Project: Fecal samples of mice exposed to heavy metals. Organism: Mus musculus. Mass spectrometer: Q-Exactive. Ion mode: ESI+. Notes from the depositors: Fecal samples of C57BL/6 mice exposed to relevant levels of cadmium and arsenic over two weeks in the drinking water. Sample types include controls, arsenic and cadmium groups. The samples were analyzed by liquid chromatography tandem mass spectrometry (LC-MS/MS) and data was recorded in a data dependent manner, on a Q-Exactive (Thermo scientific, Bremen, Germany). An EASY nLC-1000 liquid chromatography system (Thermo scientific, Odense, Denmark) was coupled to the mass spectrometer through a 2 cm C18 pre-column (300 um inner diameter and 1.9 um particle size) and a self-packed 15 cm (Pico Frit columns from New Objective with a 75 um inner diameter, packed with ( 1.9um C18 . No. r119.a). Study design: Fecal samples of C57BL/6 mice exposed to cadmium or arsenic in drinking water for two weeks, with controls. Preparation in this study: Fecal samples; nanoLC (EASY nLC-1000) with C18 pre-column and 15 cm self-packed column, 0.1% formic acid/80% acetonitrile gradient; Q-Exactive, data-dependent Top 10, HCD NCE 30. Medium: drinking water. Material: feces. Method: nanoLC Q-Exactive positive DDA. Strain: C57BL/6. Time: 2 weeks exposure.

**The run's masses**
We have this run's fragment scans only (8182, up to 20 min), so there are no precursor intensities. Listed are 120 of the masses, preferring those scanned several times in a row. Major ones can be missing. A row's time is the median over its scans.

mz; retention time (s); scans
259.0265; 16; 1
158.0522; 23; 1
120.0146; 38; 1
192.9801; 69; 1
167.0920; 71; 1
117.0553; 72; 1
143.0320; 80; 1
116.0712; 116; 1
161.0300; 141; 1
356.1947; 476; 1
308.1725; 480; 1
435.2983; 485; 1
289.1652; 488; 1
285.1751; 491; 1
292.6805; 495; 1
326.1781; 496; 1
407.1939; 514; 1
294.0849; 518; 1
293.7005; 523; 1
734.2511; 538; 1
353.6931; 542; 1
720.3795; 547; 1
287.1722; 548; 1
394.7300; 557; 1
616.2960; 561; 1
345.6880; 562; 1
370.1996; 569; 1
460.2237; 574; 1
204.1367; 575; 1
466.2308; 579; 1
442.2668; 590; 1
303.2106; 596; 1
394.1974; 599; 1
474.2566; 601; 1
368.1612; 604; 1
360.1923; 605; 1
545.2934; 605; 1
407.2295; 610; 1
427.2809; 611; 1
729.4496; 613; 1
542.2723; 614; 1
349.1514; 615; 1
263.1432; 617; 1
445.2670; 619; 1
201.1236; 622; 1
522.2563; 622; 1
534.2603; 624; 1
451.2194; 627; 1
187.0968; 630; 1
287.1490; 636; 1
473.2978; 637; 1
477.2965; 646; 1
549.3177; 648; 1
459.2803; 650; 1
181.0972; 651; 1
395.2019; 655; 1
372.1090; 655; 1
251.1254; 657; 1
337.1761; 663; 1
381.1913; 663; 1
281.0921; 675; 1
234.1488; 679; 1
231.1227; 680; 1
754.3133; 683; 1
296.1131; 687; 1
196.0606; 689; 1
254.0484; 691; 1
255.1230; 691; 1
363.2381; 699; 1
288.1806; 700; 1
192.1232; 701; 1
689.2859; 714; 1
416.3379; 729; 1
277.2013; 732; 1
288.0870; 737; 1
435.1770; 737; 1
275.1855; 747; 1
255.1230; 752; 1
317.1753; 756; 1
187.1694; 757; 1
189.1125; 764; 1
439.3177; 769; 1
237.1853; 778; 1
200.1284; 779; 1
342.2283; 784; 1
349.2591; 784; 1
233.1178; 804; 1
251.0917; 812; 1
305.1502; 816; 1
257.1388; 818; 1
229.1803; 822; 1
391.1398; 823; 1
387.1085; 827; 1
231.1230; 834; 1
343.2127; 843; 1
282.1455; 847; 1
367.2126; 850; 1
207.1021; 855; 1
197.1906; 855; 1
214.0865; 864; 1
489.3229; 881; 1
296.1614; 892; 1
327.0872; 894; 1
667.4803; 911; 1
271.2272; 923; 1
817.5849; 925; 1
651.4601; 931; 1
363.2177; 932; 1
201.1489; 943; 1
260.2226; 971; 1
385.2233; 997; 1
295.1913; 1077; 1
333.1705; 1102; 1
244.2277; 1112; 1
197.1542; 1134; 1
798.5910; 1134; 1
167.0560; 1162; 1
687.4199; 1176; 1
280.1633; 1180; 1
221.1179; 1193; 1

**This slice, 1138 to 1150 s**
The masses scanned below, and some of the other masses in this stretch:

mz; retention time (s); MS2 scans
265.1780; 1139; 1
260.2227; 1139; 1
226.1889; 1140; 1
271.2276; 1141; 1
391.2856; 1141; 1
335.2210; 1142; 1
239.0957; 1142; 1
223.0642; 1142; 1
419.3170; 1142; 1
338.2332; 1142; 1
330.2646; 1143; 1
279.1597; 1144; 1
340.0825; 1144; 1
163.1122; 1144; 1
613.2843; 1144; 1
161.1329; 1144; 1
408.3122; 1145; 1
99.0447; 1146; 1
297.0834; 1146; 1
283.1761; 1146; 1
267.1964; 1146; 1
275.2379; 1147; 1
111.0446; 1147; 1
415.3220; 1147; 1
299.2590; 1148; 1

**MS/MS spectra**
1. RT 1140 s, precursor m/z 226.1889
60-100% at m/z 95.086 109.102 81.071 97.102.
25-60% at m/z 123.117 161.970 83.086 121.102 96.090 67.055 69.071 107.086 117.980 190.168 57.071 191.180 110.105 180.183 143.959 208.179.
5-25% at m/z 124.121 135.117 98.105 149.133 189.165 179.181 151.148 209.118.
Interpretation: The ion is C14H25O2+. What was isolated is the M+1 isotope of that ion.

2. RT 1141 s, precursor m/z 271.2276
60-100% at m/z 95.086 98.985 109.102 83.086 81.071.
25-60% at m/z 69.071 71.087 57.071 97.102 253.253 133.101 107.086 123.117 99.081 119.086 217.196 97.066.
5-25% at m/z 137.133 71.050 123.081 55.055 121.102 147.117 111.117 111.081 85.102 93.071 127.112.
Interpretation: Best ion formula, uncertain: C16H31O3+.
Annotated peaks: 217.196 = C16H25+ loss of 3 H2O; 147.117 = C11H15+; 137.133 = C10H17+; 133.101 = C10H13+; 127.112 = C8H15O+; 123.117 = C9H15+; 123.081 = C8H11O+; 121.102 = C9H13+; 119.086 = C9H11+; 111.117 = C8H15+; 111.081 = C7H11O+; 109.102 = C8H13+; 107.086 = C8H11+; 99.081 = C6H11O+; 97.102 = C7H13+; 97.066 = C6H9O+; 95.086 = C7H11+; 93.071 = C7H9+; 85.102 = C6H13+; 83.086 = C6H11+; 81.071 = C6H9+; 71.087 = C5H11+; 71.050 = C4H7O+; 69.071 = C5H9+; 57.071 = C4H9+; 55.055 = C4H7+

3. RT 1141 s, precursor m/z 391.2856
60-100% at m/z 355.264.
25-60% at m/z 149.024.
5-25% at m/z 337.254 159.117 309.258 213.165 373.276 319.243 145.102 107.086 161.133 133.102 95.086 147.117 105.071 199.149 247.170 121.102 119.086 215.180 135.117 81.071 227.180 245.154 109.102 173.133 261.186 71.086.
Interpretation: Likely 12-Ketolithocholic acid, CC(CCC(=O)O)C1CCC2C3CCC4CC(O)CCC4(C)C3CC(=O)C12C or a close isomer (C24H38O4, [M+H]+). Class: Steroids and steroid derivatives.
Annotated peaks: 373.276 = C24H37O3+ loss of H2O; 355.264 = C24H35O2+ loss of 2 H2O; 337.254 = C24H33O+ loss of 3 H2O; 319.243 = C24H31+; 309.258 = C23H33+; 261.186 = C17H25O2+; 247.170 = C16H23O2+; 245.154 = C16H21O2+; 227.180 = C17H23+; 215.180 = C16H23+; 213.165 = C16H21+; 199.149 = C15H19+; 173.133 = C13H17+; 161.133 = C12H17+; 159.117 = C12H15+; 149.024 = C8H5O3+; 147.117 = C11H15+; 145.102 = C11H13+; 135.117 = C10H15+; 133.102 = C10H13+; 121.102 = C9H13+; 119.086 = C9H11+; 109.102 = C8H13+; 107.086 = C8H11+; 105.071 = C8H9+; 95.086 = C7H11+; 81.071 = C6H9+; 71.086 = C5H11+
Structure candidates for C24H38O4 [M+H]+, most likely first: 12-Ketolithocholic acid, CC(CCC(=O)O)C1CCC2C3CCC4CC(O)CCC4(C)C3CC(=O)C12C (0.28); 3beta-Hydroxy-11-oxo-5beta-cholan-24-oic Acid, CC(CCC(=O)O)C1CCC2C3CCC4CC(O)CCC4(C)C3C(=O)CC12C (0.12); 3alpha,7beta-Dihydroxy-5beta-chol-22-en-24-oic Acid, CC(C=CC(=O)O)C1CCC2C3C(O)CC4CC(O)CCC4(C)C3CCC12C (0.06); 7beta-Hydroxy-12-oxo-5beta-cholan-24-oic Acid, CC(CCC(=O)O)C1CCC2C3C(O)CC4CCCCC4(C)C3CC(=O)C12C (0.05); something else (0.49)

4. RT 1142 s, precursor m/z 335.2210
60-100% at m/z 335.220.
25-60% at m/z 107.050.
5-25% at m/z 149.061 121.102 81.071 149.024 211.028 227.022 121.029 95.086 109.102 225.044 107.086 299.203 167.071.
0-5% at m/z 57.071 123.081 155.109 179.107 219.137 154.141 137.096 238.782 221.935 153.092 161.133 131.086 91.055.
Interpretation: Best ion formula, uncertain: C18H32NaO4+. Another ion of the same compound would help confirm this.
Annotated peaks: 335.220 = precursor; 219.137 = C12H20NaO2+; 179.107 = C11H15O2+; 167.071 = C9H11O3+; 161.133 = C12H17+; 153.092 = C9H13O2+; 149.061 = C9H9O2+; 137.096 = C9H13O+; 131.086 = C10H11+; 123.081 = C8H11O+; 121.102 = C9H13+; 121.029 = C7H5O2+; 109.102 = C8H13+; 107.086 = C8H11+; 107.050 = C7H7O+; 95.086 = C7H11+; 91.055 = C7H7+; 81.071 = C6H9+; 57.071 = C4H9+

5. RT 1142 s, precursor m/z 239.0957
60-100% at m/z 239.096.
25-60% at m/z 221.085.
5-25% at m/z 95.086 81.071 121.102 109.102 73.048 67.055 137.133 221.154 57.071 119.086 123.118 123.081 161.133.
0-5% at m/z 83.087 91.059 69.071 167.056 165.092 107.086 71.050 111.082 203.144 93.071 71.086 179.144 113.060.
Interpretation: Reads as magnesium adduct ion (MgC11H19O2S+). This scan alone may not settle the call.

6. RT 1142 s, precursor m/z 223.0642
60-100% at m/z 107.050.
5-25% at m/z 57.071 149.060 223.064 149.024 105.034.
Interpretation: Fragments with one fitting formula: 107.050 C7H7O+, 57.071 C4H9+. No confident formula. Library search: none.

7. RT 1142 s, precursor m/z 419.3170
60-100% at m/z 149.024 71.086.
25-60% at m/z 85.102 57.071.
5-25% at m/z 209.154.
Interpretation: Best formula C26H42O4 as [M+H]+; not identified further.
Annotated peaks: 209.154 = C13H21O2+; 149.024 = C8H5O3+; 85.102 = C6H13+; 71.086 = C5H11+; 57.071 = C4H9+

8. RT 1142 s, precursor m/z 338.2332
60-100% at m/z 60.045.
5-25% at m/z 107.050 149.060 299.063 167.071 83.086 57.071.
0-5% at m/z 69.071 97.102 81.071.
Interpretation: The ion is C19H32NO4+.
Annotated peaks: 167.071 = C9H11O3+; 149.060 = C9H9O2+; 107.050 = C7H7O+; 97.102 = C7H13+; 83.086 = C6H11+; 81.071 = C6H9+; 69.071 = C5H9+; 60.045 = C2H6NO+; 57.071 = C4H9+

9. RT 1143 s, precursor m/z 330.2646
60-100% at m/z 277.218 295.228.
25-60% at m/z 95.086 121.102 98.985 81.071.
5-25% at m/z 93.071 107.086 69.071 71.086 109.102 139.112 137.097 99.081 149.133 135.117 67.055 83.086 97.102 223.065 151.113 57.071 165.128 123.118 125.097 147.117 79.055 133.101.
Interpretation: Tentatively CCCCCC1OC1CC1OC1CCCCCCCC(=O)O or a related isomer (C18H32O4, [M+NH4]+).
Annotated peaks: 295.228 = C18H31O3+ loss of H2O + NH3; 277.218 = C18H29O2+ loss of 2 H2O + NH3; 165.128 = C11H17O+; 151.113 = C10H15O+; 149.133 = C11H17+; 147.117 = C11H15+; 139.112 = C9H15O+; 137.097 = C9H13O+; 135.117 = C10H15+; 133.101 = C10H13+; 125.097 = C8H13O+; 123.118 = C9H15+; 121.102 = C9H13+; 109.102 = C8H13+; 107.086 = C8H11+; 99.081 = C6H11O+; 97.102 = C7H13+; 95.086 = C7H11+; 93.071 = C7H9+; 83.086 = C6H11+; 81.071 = C6H9+; 79.055 = C6H7+; 71.086 = C5H11+; 69.071 = C5H9+; 67.055 = C5H7+; 57.071 = C4H9+
Structure candidates for C18H32O4 [M+NH4]+, most likely first: CCCCCC1OC1CC1OC1CCCCCCCC(=O)O (0.23); something else (0.77)

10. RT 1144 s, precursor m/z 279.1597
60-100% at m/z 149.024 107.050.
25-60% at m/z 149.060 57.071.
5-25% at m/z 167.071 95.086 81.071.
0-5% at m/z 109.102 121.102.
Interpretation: C16H23O4+; most likely C16H22O4 as [M+H]+. No structure assigned.
Annotated peaks: 167.071 = C9H11O3+; 149.060 = C9H9O2+; 149.024 = C8H5O3+; 121.102 = C9H13+; 109.102 = C8H13+; 107.050 = C7H7O+; 95.086 = C7H11+; 81.071 = C6H9+; 57.071 = C4H9+

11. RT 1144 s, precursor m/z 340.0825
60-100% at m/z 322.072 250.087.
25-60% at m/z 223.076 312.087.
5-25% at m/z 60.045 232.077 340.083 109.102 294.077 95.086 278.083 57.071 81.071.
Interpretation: C18H14NO6+; most likely C18H13NO6 as [M+H]+. No structure assigned.
Annotated peaks: 340.083 = precursor; 322.072 = C18H12NO5+ loss of H2O; 312.087 = C17H14NO5+ loss of CO; 294.077 = C17H12NO4+ loss of CH2O2; 278.083 = C17H12NO3+ loss of CH2O3; 250.087 = C16H12NO2+ loss of C2H2O4; 232.077 = C16H10NO+; 223.076 = C15H11O2+; 60.045 = C2H6NO+
Structure candidates for C18H13NO6 [M+H]+, most likely first: O=C(O)c1ccc2c(c1)C(=O)N(C(Cc1ccccc1)C(=O)O)C2=O (0.18); 3,4-bis(4-hydroxyphenyl)-1H-pyrrole-2,5-dicarboxylic acid, O=C(O)c1[nH]c(C(=O)O)c(-c2ccc(O)cc2)c1-c1ccc(O)cc1 (0.10); something else (0.72)

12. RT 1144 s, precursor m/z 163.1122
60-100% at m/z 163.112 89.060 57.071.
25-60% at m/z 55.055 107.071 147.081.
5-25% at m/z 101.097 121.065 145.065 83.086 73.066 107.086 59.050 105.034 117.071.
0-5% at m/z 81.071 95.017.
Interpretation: The ion is C11H15O+.
Annotated peaks: 163.112 = precursor; 147.081 = C10H11O+ loss of CH4; 121.065 = C8H9O+ loss of C3H6; 117.071 = C9H9+ loss of C2H6O; 107.086 = C8H11+ loss of C3H4O; 105.034 = C7H5O+ loss of C4H10; 83.086 = C6H11+ loss of C5H4O; 81.071 = C6H9+ loss of C5H6O; 73.066 = C4H9O+ loss of C7H6; 59.050 = C3H7O+; 57.071 = C4H9+; 55.055 = C4H7+

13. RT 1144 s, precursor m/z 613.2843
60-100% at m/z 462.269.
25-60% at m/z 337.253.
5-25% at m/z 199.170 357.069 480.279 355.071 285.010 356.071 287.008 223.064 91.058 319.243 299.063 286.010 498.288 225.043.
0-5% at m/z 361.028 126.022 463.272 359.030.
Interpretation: Tentatively 3-Sulfocholyltaurine, CC(CCC(=O)NCCS(=O)(=O)O)C1CCC2C3C(O)CC4CC(OS(=O)(=O)O)CCC4(C)C3CC(O)C12C or a related isomer (C26H45NO10S2, [M+NH4]+). Class: Steroids and steroid derivatives.
Annotated peaks: 361.028 = C10H17O10S2+; 357.069 = C12H21O8S2+; 355.071 = C12H19O10S+; 287.008 = C7H11O10S+; 223.064 = C8H15O5S+; 199.170 = C12H23O2+; 126.022 = C2H8NO3S+; 91.058 = C4H11S+
Structure candidates for C26H45NO10S2 [M+NH4]+, most likely first: 3-Sulfocholyltaurine, CC(CCC(=O)NCCS(=O)(=O)O)C1CCC2C3C(O)CC4CC(OS(=O)(=O)O)CCC4(C)C3CC(O)C12C (0.12); something else (0.88)

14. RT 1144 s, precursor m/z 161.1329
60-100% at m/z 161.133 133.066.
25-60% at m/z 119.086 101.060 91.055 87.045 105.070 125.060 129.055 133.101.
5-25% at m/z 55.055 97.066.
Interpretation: The ion is C12H17+.

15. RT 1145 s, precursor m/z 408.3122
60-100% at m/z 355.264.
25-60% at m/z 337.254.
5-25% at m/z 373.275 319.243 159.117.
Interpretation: Tentatively 7alpha-hydroxy-3-oxo-5beta-cholan-24-oate, CC(CCC(=O)O)C1CCC2C3C(O)CC4CC(=O)CCC4(C)C3CCC12C or a related isomer (C24H38O4, [M+NH4]+).
Annotated peaks: 373.275 = C24H37O3+ loss of H2O + NH3; 355.264 = C24H35O2+ loss of 2 H2O + NH3; 337.254 = C24H33O+; 319.243 = C24H31+; 159.117 = C12H15+

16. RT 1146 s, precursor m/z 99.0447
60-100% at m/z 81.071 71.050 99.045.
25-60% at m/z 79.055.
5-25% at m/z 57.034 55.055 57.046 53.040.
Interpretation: C5H7O2+; most likely C5H6O2 as [M+H]+. No structure assigned.

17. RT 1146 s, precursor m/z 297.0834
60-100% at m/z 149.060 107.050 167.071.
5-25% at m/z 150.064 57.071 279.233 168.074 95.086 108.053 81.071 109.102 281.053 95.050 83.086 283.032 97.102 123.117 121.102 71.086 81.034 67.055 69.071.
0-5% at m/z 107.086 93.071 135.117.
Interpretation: Likely metal adduct ion. This scan alone may not settle the call.

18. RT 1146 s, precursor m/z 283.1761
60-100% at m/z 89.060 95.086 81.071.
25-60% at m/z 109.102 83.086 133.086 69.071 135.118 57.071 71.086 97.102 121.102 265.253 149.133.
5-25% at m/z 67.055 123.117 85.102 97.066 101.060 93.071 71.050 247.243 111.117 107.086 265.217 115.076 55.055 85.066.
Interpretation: C12H27O7+; most likely C12H26O7 as [M+H]+. No structure assigned.
Annotated peaks: 149.133 = C11H17+; 135.118 = C10H15+; 133.086 = C6H13O3+; 123.117 = C9H15+; 121.102 = C9H13+; 115.076 = C6H11O2+; 111.117 = C8H15+; 109.102 = C8H13+; 107.086 = C8H11+; 101.060 = C5H9O2+; 97.102 = C7H13+; 97.066 = C6H9O+; 95.086 = C7H11+; 93.071 = C7H9+; 89.060 = C4H9O2+; 85.102 = C6H13+; 85.066 = C5H9O+; 83.086 = C6H11+; 81.071 = C6H9+; 71.086 = C5H11+; 71.050 = C4H7O+; 69.071 = C5H9+; 67.055 = C5H7+; 57.071 = C4H9+; 55.055 = C4H7+
Structure candidates for C12H26O7 [M+H]+, most likely first: Hexaethylene glycol, OCCOCCOCCOCCOCCOCCO (0.29); something else (0.71)

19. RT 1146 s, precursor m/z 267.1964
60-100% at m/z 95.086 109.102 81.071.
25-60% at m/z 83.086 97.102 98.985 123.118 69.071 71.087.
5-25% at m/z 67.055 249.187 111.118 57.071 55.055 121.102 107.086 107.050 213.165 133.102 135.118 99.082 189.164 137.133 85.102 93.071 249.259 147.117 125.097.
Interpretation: Tentatively the lipid FA 16:2;O2 (C16H28O4, [M+H-H2O]+).
Annotated peaks: 249.187 = C16H25O2+ loss of H2O; 213.165 = C16H21+ loss of 3 H2O; 189.164 = C14H21+ loss of C2H6O3; 147.117 = C11H15+; 137.133 = C10H17+; 135.118 = C10H15+; 133.102 = C10H13+; 125.097 = C8H13O+; 123.118 = C9H15+; 121.102 = C9H13+; 111.118 = C8H15+; 109.102 = C8H13+; 107.086 = C8H11+; 107.050 = C7H7O+; 99.082 = C6H11O+; 97.102 = C7H13+; 95.086 = C7H11+; 93.071 = C7H9+; 85.102 = C6H13+; 83.086 = C6H11+; 81.071 = C6H9+; 71.087 = C5H11+; 69.071 = C5H9+; 67.055 = C5H7+; 57.071 = C4H9+; 55.055 = C4H7+

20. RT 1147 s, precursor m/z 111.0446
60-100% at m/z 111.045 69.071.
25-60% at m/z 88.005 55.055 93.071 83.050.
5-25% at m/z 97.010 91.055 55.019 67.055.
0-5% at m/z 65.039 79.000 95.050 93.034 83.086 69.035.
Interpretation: Best ion formula, uncertain: C6H7O2+. Possibly formed in the source.

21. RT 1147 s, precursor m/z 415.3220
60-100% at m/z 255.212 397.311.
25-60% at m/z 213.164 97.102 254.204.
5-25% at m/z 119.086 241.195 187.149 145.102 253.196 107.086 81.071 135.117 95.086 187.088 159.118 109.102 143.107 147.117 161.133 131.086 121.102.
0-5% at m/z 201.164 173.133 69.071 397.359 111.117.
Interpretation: The ion is C27H43O3+. Class: Steroids and steroid derivatives.
Annotated peaks: 397.311 = C27H41O2+ loss of H2O; 255.212 = C19H27+; 254.204 = C19H26+•; 253.196 = C19H25+; 213.164 = C16H21+; 201.164 = C15H21+; 187.149 = C14H19+; 173.133 = C13H17+; 161.133 = C12H17+; 159.118 = C12H15+; 147.117 = C11H15+; 145.102 = C11H13+; 143.107 = C8H15O2+; 135.117 = C10H15+; 131.086 = C10H11+; 121.102 = C9H13+; 119.086 = C9H11+; 111.117 = C8H15+; 109.102 = C8H13+; 107.086 = C8H11+; 97.102 = C7H13+; 95.086 = C7H11+; 81.071 = C6H9+; 69.071 = C5H9+

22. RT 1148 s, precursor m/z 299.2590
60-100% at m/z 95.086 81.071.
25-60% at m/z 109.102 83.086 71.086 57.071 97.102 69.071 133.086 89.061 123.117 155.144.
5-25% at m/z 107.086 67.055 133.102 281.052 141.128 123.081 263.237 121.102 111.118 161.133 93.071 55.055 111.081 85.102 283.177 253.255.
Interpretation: C18H35O3+; most likely C18H34O3 as [M+H]+. No structure assigned.
Annotated peaks: 263.237 = C18H31O+ loss of 2 H2O; 253.255 = C17H33O+ loss of CH2O2; 161.133 = C12H17+; 155.144 = C10H19O+; 141.128 = C9H17O+; 133.102 = C10H13+; 123.117 = C9H15+; 123.081 = C8H11O+; 121.102 = C9H13+; 111.118 = C8H15+; 111.081 = C7H11O+; 109.102 = C8H13+; 107.086 = C8H11+; 97.102 = C7H13+; 95.086 = C7H11+; 93.071 = C7H9+; 85.102 = C6H13+; 83.086 = C6H11+; 81.071 = C6H9+; 71.086 = C5H11+; 69.071 = C5H9+; 67.055 = C5H7+; 57.071 = C4H9+; 55.055 = C4H7+

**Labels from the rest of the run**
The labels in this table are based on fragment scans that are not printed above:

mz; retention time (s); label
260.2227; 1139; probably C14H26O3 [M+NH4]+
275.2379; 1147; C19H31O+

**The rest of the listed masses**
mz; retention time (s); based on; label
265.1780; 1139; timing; probably [M+Na]+ of the molecule that gives 260.2227 (C14H26O3)
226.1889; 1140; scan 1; perhaps an isotope peak of C14H25O2+
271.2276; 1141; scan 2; tentatively C16H31O3+
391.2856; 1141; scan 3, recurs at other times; likely 12-Ketolithocholic acid or an isomer, C24H38O4 [M+H]+ (perhaps background, or a peak's tail)
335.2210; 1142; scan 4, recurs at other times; tentatively C18H32NaO4+ (perhaps background, or a peak's tail)
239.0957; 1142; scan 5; probably a magnesium adduct ion
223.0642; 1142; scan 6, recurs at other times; unassigned (perhaps background, or a peak's tail)
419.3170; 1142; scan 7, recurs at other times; probably C26H42O4 [M+H]+ (perhaps background, or a peak's tail)
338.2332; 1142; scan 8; C19H32NO4+
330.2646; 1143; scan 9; tentatively CCCCCC1OC1CC1OC1CCCCCCCC(=O)O or an isomer, C18H32O4 [M+NH4]+
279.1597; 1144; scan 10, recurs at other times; probably C16H22O4 [M+H]+ (perhaps background, or a peak's tail)
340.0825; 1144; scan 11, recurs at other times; probably C18H13NO6 [M+H]+ (perhaps background, or a peak's tail)
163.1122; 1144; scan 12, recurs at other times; C11H15O+ (perhaps background, or a peak's tail)
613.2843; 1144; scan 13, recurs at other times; tentatively 3-Sulfocholyltaurine or an isomer, C26H45NO10S2 [M+NH4]+ (perhaps background, or a peak's tail)
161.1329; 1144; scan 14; probably C12H17+
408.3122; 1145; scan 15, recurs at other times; tentatively 7alpha-hydroxy-3-oxo-5beta-cholan-24-oate or an isomer, C24H38O4 [M+NH4]+ (perhaps background, or a peak's tail)
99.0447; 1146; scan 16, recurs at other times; probably C5H6O2 [M+H]+ (perhaps background, or a peak's tail)
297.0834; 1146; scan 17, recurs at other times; probably a metal adduct ion (perhaps background, or a peak's tail)
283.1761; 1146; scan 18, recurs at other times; probably C12H26O7 [M+H]+ (perhaps background, or a peak's tail)
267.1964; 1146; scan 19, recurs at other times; tentatively FA 16:2;O2, C16H28O4 [M+H-H2O]+ (perhaps background, or a peak's tail)
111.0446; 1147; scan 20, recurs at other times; tentatively C6H7O2+ (perhaps background, or a peak's tail)
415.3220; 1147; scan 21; C27H43O3+
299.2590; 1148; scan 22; probably C18H34O3 [M+H]+

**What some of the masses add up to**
- At 1139 s, 2 masses probably come from one molecule, C14H26O3: 260.2227 [M+NH4]+ and 265.1780 [M+Na]+.